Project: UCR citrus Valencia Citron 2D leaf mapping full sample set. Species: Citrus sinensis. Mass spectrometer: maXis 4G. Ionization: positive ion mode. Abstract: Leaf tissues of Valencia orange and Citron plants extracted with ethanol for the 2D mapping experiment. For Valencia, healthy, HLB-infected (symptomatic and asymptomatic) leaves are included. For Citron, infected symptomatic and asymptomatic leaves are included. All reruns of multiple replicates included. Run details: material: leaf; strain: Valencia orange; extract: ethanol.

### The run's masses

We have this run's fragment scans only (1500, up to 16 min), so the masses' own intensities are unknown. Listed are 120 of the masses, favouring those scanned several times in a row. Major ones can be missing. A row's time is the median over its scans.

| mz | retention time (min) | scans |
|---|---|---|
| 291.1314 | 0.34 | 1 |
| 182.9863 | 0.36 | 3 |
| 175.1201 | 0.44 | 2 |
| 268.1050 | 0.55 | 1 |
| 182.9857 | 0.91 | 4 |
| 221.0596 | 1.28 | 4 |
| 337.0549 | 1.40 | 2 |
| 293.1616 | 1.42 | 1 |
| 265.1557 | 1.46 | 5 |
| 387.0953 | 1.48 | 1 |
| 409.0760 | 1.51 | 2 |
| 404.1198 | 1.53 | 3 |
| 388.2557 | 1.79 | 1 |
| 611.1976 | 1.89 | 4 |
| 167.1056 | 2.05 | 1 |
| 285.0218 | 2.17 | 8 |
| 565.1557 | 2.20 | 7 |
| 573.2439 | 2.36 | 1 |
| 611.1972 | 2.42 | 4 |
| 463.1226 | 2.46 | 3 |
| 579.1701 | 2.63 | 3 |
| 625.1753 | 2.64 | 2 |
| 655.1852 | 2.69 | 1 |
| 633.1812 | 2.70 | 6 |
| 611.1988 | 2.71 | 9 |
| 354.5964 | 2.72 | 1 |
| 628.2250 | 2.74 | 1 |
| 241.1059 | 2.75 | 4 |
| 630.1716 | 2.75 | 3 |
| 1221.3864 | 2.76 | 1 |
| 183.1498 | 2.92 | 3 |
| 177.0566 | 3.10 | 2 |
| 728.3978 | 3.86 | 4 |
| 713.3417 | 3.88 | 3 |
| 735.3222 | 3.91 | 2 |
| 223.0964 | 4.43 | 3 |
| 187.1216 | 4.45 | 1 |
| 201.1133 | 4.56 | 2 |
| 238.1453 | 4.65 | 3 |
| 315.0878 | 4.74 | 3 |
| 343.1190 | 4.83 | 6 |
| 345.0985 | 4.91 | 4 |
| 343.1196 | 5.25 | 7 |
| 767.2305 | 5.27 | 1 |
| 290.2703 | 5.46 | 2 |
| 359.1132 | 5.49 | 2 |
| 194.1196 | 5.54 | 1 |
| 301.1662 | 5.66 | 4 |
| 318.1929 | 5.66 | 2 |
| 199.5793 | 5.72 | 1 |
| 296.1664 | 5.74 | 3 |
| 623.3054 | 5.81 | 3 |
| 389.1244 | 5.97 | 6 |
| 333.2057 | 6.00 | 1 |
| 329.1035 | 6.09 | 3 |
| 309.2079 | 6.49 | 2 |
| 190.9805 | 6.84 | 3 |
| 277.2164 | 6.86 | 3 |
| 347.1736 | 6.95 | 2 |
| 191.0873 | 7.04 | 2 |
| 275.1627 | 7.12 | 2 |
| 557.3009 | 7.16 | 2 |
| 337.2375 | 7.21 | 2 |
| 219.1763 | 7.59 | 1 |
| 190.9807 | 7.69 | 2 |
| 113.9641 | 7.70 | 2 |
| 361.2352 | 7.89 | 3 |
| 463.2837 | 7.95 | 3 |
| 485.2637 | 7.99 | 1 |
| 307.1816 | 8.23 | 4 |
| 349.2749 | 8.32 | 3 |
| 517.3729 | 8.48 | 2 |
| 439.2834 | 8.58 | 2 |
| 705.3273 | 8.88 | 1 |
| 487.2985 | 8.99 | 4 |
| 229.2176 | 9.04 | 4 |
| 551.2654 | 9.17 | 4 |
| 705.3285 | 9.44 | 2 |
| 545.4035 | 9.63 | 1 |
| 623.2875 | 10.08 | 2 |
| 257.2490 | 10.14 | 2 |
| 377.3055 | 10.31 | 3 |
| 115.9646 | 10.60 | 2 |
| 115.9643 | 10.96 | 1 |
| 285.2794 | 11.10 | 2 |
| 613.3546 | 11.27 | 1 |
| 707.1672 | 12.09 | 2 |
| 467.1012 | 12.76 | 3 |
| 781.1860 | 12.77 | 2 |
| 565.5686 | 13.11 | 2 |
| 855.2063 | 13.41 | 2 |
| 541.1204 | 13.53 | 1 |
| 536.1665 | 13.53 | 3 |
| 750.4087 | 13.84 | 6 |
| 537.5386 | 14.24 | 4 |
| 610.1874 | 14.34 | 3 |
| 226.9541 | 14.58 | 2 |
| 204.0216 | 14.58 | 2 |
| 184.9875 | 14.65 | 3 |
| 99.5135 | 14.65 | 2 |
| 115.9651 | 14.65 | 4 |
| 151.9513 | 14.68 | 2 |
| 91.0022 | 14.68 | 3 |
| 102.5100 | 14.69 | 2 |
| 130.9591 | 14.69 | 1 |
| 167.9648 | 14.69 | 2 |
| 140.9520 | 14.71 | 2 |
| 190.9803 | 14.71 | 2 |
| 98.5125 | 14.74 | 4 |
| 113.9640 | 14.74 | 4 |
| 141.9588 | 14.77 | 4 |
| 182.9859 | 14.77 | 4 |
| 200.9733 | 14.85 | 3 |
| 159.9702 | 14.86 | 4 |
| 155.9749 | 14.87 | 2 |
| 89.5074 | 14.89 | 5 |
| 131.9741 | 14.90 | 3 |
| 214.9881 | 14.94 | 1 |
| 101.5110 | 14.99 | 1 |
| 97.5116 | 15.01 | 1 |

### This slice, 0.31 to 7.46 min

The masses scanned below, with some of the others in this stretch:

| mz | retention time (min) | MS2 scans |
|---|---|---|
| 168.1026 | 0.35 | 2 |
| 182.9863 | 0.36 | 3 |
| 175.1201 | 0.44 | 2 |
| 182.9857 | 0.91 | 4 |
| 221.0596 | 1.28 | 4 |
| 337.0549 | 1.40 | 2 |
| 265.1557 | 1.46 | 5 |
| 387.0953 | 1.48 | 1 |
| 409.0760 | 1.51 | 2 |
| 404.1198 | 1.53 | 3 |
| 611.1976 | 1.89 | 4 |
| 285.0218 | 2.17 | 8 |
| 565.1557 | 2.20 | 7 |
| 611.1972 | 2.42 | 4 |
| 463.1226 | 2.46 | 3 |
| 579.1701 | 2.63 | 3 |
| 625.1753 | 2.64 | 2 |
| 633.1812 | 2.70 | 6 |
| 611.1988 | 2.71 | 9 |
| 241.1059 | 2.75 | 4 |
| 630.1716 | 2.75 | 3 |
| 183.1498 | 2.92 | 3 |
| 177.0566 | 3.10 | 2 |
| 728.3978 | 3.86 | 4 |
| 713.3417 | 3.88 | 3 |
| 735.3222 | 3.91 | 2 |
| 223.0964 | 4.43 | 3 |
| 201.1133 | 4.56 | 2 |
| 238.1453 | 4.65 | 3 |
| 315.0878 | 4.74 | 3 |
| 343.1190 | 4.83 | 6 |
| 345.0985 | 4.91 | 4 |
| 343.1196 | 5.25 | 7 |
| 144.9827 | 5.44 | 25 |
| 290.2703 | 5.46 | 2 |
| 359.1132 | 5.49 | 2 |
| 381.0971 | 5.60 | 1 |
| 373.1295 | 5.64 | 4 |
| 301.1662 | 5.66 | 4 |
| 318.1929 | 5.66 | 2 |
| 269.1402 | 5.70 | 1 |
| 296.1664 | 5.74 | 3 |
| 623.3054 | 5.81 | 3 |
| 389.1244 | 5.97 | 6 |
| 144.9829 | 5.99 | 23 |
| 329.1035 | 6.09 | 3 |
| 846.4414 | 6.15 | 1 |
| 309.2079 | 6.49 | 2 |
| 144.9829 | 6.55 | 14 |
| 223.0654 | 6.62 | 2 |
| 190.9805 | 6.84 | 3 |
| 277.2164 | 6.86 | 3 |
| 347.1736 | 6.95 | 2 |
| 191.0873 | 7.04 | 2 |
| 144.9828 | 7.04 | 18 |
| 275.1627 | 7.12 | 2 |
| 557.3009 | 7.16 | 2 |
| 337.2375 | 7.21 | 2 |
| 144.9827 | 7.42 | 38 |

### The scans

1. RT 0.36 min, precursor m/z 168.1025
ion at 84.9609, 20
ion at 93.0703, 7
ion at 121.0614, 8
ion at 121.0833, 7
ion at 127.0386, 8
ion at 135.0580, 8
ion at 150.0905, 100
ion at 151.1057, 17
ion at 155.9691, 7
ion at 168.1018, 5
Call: Likely formula C9H13NO2 ([M+H]+, ion C9H14NO2+). Confidence 0.99.
Possible structures for C9H13NO2 [M+H]+ (probability):
Metaraminol, CC(N)C(O)c1cccc(O)c1 0.30
none of these 0.70
Assigned peaks:
93.0703 C7H9+
150.0905 C9H12NO+
168.1018 precursor

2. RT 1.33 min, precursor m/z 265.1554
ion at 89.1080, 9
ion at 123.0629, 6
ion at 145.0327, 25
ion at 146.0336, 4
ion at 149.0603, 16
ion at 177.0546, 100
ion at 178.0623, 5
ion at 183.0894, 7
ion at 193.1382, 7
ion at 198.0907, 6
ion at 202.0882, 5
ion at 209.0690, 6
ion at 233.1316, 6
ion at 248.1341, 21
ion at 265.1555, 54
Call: [M+H]+ of C14H20N2O3: Feruloylputrescine, COc1cc(C=CC(=O)NCCCCN)ccc1O. Confidence 0.94.
Possible structures for C14H20N2O3 [M+H]+ (probability):
Feruloylputrescine, COc1cc(C=CC(=O)NCCCCN)ccc1O 0.94
none of these 0.06
Assigned peaks:
89.1080 C4H13N2+ (piece *NCCCCN)
149.0603 C9H9O2+ (piece *C=Cc1ccc(O)c(OC)c1)
177.0546 C10H9O3+ feruloyl acylium
198.0907 C13H12NO+
265.1555 precursor

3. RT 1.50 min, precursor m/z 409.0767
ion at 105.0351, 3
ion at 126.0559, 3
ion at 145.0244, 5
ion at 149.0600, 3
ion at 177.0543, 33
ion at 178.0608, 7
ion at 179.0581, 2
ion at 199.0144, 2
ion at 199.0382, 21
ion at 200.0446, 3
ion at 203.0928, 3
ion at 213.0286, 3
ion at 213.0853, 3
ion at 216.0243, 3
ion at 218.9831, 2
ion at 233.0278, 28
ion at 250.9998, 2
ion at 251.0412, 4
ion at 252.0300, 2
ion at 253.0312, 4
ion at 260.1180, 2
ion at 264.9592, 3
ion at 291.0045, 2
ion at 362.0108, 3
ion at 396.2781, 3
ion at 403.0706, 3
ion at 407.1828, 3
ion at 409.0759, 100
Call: Likely O-Feruloylgalactaric acid, COc1cc(C=CC(=O)OC(C(=O)O)C(O)C(O)C(O)C(=O)O)ccc1O (C16H18O11, [M+Na]+). This scan alone may not settle the call. Confidence 0.79.
Possible structures for C16H18O11 [M+Na]+ (probability):
O-Feruloylgalactaric acid, COc1cc(C=CC(=O)OC(C(=O)O)C(O)C(O)C(O)C(=O)O)ccc1O 0.79
none of these 0.21
Assigned peaks:
145.0244 C7H6NaO2+
149.0600 C9H9O2+ (piece *C=Cc1ccc(O)c(OC)c1)
177.0543 C10H9O3+ feruloyl acylium
199.0382 C12H7O3+
253.0312 C9H10NaO7+
409.0759 precursor

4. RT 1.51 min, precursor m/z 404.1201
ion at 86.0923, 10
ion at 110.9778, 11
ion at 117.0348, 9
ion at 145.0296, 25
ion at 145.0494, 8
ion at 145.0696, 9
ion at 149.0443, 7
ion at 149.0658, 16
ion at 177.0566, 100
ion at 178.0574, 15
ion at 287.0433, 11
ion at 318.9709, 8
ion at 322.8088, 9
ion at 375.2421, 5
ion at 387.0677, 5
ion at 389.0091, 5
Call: Appears at about the same time as scan 3, and together they fit one molecule, C16H18O11, as [M+Na]+ there and [M+NH4]+ here. The ion is then C16H22NO11+.
Assigned peaks:
145.0494 C6H9O4+
149.0443 C5H9O5+

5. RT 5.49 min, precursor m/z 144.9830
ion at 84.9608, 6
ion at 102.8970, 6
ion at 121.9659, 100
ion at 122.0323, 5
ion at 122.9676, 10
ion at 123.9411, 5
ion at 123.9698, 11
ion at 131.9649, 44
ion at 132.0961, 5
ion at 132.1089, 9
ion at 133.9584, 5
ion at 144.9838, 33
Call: Tentative composition C5H2N2NaS+. This scan alone may not settle the call. Some main peaks are unassigned, so the spectrum may be mixed.

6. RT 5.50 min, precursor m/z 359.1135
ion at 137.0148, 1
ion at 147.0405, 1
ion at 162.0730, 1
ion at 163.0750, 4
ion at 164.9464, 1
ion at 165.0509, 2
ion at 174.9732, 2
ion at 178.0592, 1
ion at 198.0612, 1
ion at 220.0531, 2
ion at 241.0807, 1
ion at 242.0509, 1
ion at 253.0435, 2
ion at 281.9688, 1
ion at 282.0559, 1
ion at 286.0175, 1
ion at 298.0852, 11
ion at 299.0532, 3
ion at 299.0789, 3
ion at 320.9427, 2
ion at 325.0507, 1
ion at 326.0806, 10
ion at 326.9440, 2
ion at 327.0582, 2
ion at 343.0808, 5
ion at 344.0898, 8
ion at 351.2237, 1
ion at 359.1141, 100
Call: Likely formula C19H18O7 ([M+H]+, ion C19H19O7+).

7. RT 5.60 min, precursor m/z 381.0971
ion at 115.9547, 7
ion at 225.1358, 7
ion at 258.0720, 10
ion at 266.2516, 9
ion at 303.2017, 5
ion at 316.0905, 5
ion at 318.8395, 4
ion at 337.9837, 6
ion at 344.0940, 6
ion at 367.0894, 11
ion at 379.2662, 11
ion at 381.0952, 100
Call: Tentative composition C19H18NaO7+. This scan alone may not settle the call.

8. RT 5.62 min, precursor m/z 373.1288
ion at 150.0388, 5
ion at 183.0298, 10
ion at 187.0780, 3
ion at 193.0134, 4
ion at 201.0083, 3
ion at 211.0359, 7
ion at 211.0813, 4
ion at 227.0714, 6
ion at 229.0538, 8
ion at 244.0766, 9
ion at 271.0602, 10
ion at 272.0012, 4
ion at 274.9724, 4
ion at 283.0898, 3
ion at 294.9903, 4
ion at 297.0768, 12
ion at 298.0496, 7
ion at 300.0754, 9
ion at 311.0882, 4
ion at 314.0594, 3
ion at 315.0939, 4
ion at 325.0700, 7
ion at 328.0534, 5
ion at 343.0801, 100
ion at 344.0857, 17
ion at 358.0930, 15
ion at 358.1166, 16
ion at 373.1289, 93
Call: [M+H]+ of C20H20O7; a weak lead is Tangeritin, COc1ccc(-c2cc(=O)c3c(OC)c(OC)c(OC)c(OC)c3o2)cc1 or something close to it. Confidence 0.56.
Possible structures for C20H20O7 [M+H]+ (probability):
Tangeritin, COc1ccc(-c2cc(=O)c3c(OC)c(OC)c(OC)c(OC)c3o2)cc1 0.19
Sinensetin, COc1ccc(-c2cc(=O)c3c(OC)c(OC)c(OC)cc3o2)cc1OC 0.03
none of these 0.78
Assigned peaks:
183.0298 C8H7O5+
193.0134 C9H5O5+
227.0714 C14H11O3+
271.0602 C15H11O5+
297.0768 C17H13O5+
325.0700 C18H13O6+
343.0801 C18H15O7+
373.1289 precursor

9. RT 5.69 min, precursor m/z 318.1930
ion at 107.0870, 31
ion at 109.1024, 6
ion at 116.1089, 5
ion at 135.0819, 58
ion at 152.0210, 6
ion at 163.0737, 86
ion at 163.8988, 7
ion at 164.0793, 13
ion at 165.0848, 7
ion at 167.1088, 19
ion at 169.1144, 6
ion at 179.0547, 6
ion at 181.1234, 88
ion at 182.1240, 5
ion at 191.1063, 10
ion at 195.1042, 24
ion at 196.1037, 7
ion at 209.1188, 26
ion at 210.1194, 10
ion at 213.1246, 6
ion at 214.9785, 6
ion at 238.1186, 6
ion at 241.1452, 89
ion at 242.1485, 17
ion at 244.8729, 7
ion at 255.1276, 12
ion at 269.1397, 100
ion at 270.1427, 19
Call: The ion is C15H28NO6+. This scan alone may not settle the call.

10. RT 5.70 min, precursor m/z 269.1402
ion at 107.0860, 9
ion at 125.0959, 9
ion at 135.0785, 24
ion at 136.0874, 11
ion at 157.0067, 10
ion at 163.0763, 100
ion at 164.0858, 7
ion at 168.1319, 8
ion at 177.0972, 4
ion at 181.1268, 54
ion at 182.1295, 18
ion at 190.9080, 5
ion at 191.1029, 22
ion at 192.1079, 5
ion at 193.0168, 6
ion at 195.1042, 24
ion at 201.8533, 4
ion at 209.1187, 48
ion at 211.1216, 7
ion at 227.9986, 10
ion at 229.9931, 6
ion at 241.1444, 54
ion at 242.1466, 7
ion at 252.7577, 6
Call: The ion is C14H21O5+. This scan alone may not settle the call.

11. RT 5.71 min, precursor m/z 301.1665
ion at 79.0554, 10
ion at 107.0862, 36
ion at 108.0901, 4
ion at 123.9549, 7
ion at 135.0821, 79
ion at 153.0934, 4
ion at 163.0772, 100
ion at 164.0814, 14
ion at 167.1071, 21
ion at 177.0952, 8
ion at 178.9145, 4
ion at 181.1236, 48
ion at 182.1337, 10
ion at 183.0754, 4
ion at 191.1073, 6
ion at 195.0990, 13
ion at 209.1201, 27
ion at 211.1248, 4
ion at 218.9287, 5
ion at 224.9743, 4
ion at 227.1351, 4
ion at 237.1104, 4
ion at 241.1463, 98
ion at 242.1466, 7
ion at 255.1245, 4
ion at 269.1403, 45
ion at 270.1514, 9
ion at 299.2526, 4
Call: The ion is C15H25O6+. This scan alone may not settle the call. Some main peaks are unassigned, so the spectrum may be mixed.

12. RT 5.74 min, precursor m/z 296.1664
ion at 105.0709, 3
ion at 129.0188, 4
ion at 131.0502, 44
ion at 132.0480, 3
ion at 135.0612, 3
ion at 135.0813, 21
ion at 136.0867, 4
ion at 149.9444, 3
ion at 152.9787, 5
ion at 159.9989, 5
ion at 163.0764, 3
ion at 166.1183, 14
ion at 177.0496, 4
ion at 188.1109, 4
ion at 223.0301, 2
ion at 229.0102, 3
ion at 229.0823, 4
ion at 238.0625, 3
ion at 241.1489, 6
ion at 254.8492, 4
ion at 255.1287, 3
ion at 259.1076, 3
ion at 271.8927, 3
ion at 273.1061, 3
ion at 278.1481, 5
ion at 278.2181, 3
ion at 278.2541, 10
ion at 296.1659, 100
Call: The ion is C19H22NO2+. This scan alone may not settle the call.

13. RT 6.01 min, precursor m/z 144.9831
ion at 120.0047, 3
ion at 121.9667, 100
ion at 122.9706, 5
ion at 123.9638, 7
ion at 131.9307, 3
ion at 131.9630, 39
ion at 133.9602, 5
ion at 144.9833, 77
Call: Likely inorganic or metal-containing ion. Confidence 0.80.

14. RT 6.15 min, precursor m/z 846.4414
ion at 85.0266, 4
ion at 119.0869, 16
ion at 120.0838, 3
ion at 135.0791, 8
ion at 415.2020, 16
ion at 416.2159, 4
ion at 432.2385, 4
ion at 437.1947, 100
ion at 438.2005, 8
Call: [2M+NH4]+ of C24H30O6; probably Dimethyldibenzylidene sorbitol, Cc1ccc(C2OC3COC(c4ccc(C)c(C)c4)OC3C(C(O)CO)O2)cc1C or a near isomer. Another ion of the same compound would help confirm this. Confidence 0.72.
Assigned peaks:
135.0791 C9H11O+
415.2020 C31H27O+
432.2385 C24H34NO6+
437.1947 C26H29O6+

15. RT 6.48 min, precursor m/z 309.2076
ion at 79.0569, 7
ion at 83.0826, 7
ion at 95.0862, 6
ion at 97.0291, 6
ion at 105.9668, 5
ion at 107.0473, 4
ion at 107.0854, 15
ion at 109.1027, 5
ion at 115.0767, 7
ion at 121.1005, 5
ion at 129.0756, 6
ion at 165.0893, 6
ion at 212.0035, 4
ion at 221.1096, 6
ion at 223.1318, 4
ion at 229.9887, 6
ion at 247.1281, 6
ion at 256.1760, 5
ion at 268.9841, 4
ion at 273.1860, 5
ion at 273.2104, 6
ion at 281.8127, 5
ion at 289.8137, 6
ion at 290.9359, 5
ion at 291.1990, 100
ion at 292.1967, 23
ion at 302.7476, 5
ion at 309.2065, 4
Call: The ion is C18H29O4+. This scan alone may not settle the call.

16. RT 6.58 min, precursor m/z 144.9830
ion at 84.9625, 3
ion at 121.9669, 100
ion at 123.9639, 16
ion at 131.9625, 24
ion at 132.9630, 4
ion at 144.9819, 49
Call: Tentative composition C5H2N2NaS+. This scan alone may not settle the call. Some main peaks are unassigned, so the spectrum may be mixed.

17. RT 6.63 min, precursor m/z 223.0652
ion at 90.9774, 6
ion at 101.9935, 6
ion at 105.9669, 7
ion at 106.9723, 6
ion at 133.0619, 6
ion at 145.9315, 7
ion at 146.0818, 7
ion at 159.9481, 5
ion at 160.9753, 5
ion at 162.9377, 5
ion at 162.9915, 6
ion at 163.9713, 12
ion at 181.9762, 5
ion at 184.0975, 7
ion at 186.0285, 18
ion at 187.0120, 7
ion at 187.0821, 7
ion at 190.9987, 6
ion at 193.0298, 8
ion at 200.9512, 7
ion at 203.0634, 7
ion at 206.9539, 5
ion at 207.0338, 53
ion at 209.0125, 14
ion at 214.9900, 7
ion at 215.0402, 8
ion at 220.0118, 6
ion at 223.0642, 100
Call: Likely siloxane background ion. This scan alone may not settle the call. Confidence 0.93.

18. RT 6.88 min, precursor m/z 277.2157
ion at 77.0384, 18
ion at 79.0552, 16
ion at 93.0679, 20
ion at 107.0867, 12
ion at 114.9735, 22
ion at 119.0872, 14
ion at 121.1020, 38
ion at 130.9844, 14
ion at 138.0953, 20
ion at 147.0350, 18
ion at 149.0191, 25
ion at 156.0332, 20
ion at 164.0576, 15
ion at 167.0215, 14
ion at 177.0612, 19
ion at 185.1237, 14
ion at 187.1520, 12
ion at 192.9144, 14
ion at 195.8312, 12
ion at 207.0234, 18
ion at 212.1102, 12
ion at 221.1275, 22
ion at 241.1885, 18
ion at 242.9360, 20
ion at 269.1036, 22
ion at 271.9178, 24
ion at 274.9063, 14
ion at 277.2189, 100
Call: No formula scored well. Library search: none.

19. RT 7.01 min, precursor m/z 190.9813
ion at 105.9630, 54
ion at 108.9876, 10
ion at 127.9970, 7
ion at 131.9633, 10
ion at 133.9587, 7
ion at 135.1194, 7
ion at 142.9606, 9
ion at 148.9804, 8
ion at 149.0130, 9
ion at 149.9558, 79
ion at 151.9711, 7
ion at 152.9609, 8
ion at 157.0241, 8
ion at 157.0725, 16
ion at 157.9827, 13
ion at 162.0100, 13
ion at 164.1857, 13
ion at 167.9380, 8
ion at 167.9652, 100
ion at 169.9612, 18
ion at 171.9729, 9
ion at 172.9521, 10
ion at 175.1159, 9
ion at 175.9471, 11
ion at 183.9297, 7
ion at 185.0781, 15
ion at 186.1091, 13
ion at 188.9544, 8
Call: Likely inorganic or metal-containing ion. This scan alone may not settle the call. Confidence 0.76.

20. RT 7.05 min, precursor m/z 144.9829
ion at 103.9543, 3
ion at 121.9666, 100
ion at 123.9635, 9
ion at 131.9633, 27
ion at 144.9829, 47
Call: Likely inorganic or metal-containing ion. Confidence 0.80.

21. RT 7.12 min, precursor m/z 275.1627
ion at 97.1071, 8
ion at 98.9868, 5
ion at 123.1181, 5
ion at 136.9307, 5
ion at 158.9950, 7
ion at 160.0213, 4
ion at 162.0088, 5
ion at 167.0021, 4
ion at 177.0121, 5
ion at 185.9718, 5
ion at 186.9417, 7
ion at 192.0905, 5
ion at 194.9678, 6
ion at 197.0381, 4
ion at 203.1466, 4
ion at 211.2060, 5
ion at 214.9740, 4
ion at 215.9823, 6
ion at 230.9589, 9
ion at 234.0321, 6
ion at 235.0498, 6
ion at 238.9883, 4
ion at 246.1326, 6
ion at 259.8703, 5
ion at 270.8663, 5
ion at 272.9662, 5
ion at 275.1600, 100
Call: The ion is C15H24NaO3+. Another ion of the same compound would help confirm this.

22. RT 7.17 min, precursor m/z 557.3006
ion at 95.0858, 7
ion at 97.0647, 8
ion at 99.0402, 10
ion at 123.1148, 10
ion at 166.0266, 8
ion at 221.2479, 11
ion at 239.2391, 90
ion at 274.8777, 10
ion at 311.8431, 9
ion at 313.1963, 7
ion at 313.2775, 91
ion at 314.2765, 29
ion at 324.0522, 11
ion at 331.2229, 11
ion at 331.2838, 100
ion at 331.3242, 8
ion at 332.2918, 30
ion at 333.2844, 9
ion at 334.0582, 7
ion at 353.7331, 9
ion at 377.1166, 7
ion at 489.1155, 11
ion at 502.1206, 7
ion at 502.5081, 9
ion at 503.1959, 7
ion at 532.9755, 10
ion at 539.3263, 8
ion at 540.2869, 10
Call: Probably SQMG 16:0, C25H48O11S, as [M+H]+.

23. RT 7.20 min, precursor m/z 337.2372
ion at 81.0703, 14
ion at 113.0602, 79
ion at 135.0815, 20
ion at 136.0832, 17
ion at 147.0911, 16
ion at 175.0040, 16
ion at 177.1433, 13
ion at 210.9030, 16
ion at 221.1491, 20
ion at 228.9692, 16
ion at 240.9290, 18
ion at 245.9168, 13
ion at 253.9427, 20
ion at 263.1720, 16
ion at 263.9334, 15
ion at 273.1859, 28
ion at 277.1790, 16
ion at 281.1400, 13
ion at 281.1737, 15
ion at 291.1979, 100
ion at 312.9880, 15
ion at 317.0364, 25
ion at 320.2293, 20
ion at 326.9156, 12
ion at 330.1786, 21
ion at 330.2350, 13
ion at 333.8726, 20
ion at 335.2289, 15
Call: Tentative composition C20H33O4+.

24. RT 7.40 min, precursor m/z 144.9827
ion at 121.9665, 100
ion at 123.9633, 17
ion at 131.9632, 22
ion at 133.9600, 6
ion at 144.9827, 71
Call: Likely inorganic or metal-containing ion. Confidence 0.80.

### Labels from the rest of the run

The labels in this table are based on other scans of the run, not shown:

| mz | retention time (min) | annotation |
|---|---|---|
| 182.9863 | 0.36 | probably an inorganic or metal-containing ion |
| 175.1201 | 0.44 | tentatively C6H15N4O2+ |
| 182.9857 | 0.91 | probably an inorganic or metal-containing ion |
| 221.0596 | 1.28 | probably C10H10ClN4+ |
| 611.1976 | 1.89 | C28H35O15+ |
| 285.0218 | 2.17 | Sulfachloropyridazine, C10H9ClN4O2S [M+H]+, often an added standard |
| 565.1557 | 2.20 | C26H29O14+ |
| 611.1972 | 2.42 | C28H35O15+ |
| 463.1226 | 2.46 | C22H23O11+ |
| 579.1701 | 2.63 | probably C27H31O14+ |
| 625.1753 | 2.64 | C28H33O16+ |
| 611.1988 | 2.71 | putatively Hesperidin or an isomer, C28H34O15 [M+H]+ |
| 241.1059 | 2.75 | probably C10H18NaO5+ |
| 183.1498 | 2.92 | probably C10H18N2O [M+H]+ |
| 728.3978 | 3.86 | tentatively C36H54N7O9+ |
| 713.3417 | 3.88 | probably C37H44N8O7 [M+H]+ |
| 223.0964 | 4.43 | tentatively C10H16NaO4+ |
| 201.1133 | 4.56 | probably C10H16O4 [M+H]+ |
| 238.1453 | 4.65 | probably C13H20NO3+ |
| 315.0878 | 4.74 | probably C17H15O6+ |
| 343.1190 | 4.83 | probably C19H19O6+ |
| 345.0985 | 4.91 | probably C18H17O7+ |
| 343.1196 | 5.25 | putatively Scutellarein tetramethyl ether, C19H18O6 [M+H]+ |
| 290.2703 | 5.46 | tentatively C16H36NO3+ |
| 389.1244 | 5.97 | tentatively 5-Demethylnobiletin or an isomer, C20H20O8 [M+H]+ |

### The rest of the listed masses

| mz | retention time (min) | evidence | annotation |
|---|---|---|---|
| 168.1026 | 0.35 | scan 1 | probably C9H13NO2 [M+H]+ |
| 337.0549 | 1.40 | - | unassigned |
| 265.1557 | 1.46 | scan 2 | Feruloylputrescine, C14H20N2O3 [M+H]+ |
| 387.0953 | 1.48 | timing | probably [M+H]+ of the molecule that gives 409.0760 (likely O-Feruloylgalactaric acid) |
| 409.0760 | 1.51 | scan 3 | likely O-Feruloylgalactaric acid, C16H18O11 [M+Na]+ |
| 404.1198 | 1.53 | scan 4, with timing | probably [M+NH4]+ of the molecule that gives 409.0760 (likely O-Feruloylgalactaric acid) |
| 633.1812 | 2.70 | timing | probably [M+Na]+ of the molecule that gives 611.1988 (putatively Hesperidin or an isomer) |
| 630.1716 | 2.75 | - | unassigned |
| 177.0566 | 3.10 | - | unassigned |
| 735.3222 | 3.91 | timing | probably [M+Na]+ of the molecule that gives 713.3417 (C37H44N8O7) |
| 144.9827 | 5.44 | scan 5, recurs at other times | tentatively C5H2N2NaS+ (the spectrum may be mixed) (perhaps background, or a peak's tail) |
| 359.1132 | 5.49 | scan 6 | probably C19H18O7 [M+H]+ |
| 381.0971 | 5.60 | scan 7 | tentatively C19H18NaO7+ |
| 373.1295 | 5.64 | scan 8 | tentatively Tangeritin or an isomer, C20H20O7 [M+H]+ |
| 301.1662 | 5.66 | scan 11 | probably C15H25O6+ (the spectrum may be mixed) |
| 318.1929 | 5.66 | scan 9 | probably C15H28NO6+ |
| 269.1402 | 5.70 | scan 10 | probably C14H21O5+ |
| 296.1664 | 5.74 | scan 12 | probably C19H22NO2+ |
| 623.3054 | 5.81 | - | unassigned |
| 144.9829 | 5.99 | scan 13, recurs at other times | probably an inorganic or metal-containing ion (perhaps background, or a peak's tail) |
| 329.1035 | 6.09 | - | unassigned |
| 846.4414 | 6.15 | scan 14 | likely Dimethyldibenzylidene sorbitol or an isomer, C24H30O6 [2M+NH4]+ |
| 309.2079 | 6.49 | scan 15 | probably C18H29O4+ |
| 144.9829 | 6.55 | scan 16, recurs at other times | tentatively C5H2N2NaS+ (the spectrum may be mixed) (perhaps background, or a peak's tail) |
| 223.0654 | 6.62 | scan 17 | probably a siloxane background ion |
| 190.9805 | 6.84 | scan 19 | probably an inorganic or metal-containing ion |
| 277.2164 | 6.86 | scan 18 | unassigned |
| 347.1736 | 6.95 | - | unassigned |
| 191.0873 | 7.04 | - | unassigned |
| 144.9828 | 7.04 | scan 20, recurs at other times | probably an inorganic or metal-containing ion (perhaps background, or a peak's tail) |
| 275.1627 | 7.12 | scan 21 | probably C15H24NaO3+ |
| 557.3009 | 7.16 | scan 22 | likely SQMG 16:0, C25H48O11S [M+H]+ |
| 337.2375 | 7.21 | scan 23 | tentatively C20H33O4+ |
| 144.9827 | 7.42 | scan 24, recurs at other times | probably an inorganic or metal-containing ion (perhaps background, or a peak's tail) |

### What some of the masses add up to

- At 1.51 min, 3 masses probably come from one molecule, likely O-Feruloylgalactaric acid (C16H18O11): 409.0760 [M+Na]+, 387.0953 [M+H]+ and 404.1198 [M+NH4]+.
- At 2.71 min, 2 masses probably come from one molecule, putatively Hesperidin or an isomer (C28H34O15): 611.1988 [M+H]+ and 633.1812 [M+Na]+.
- At 3.88 min, 2 masses probably come from one molecule, C37H44N8O7: 713.3417 [M+H]+ and 735.3222 [M+Na]+.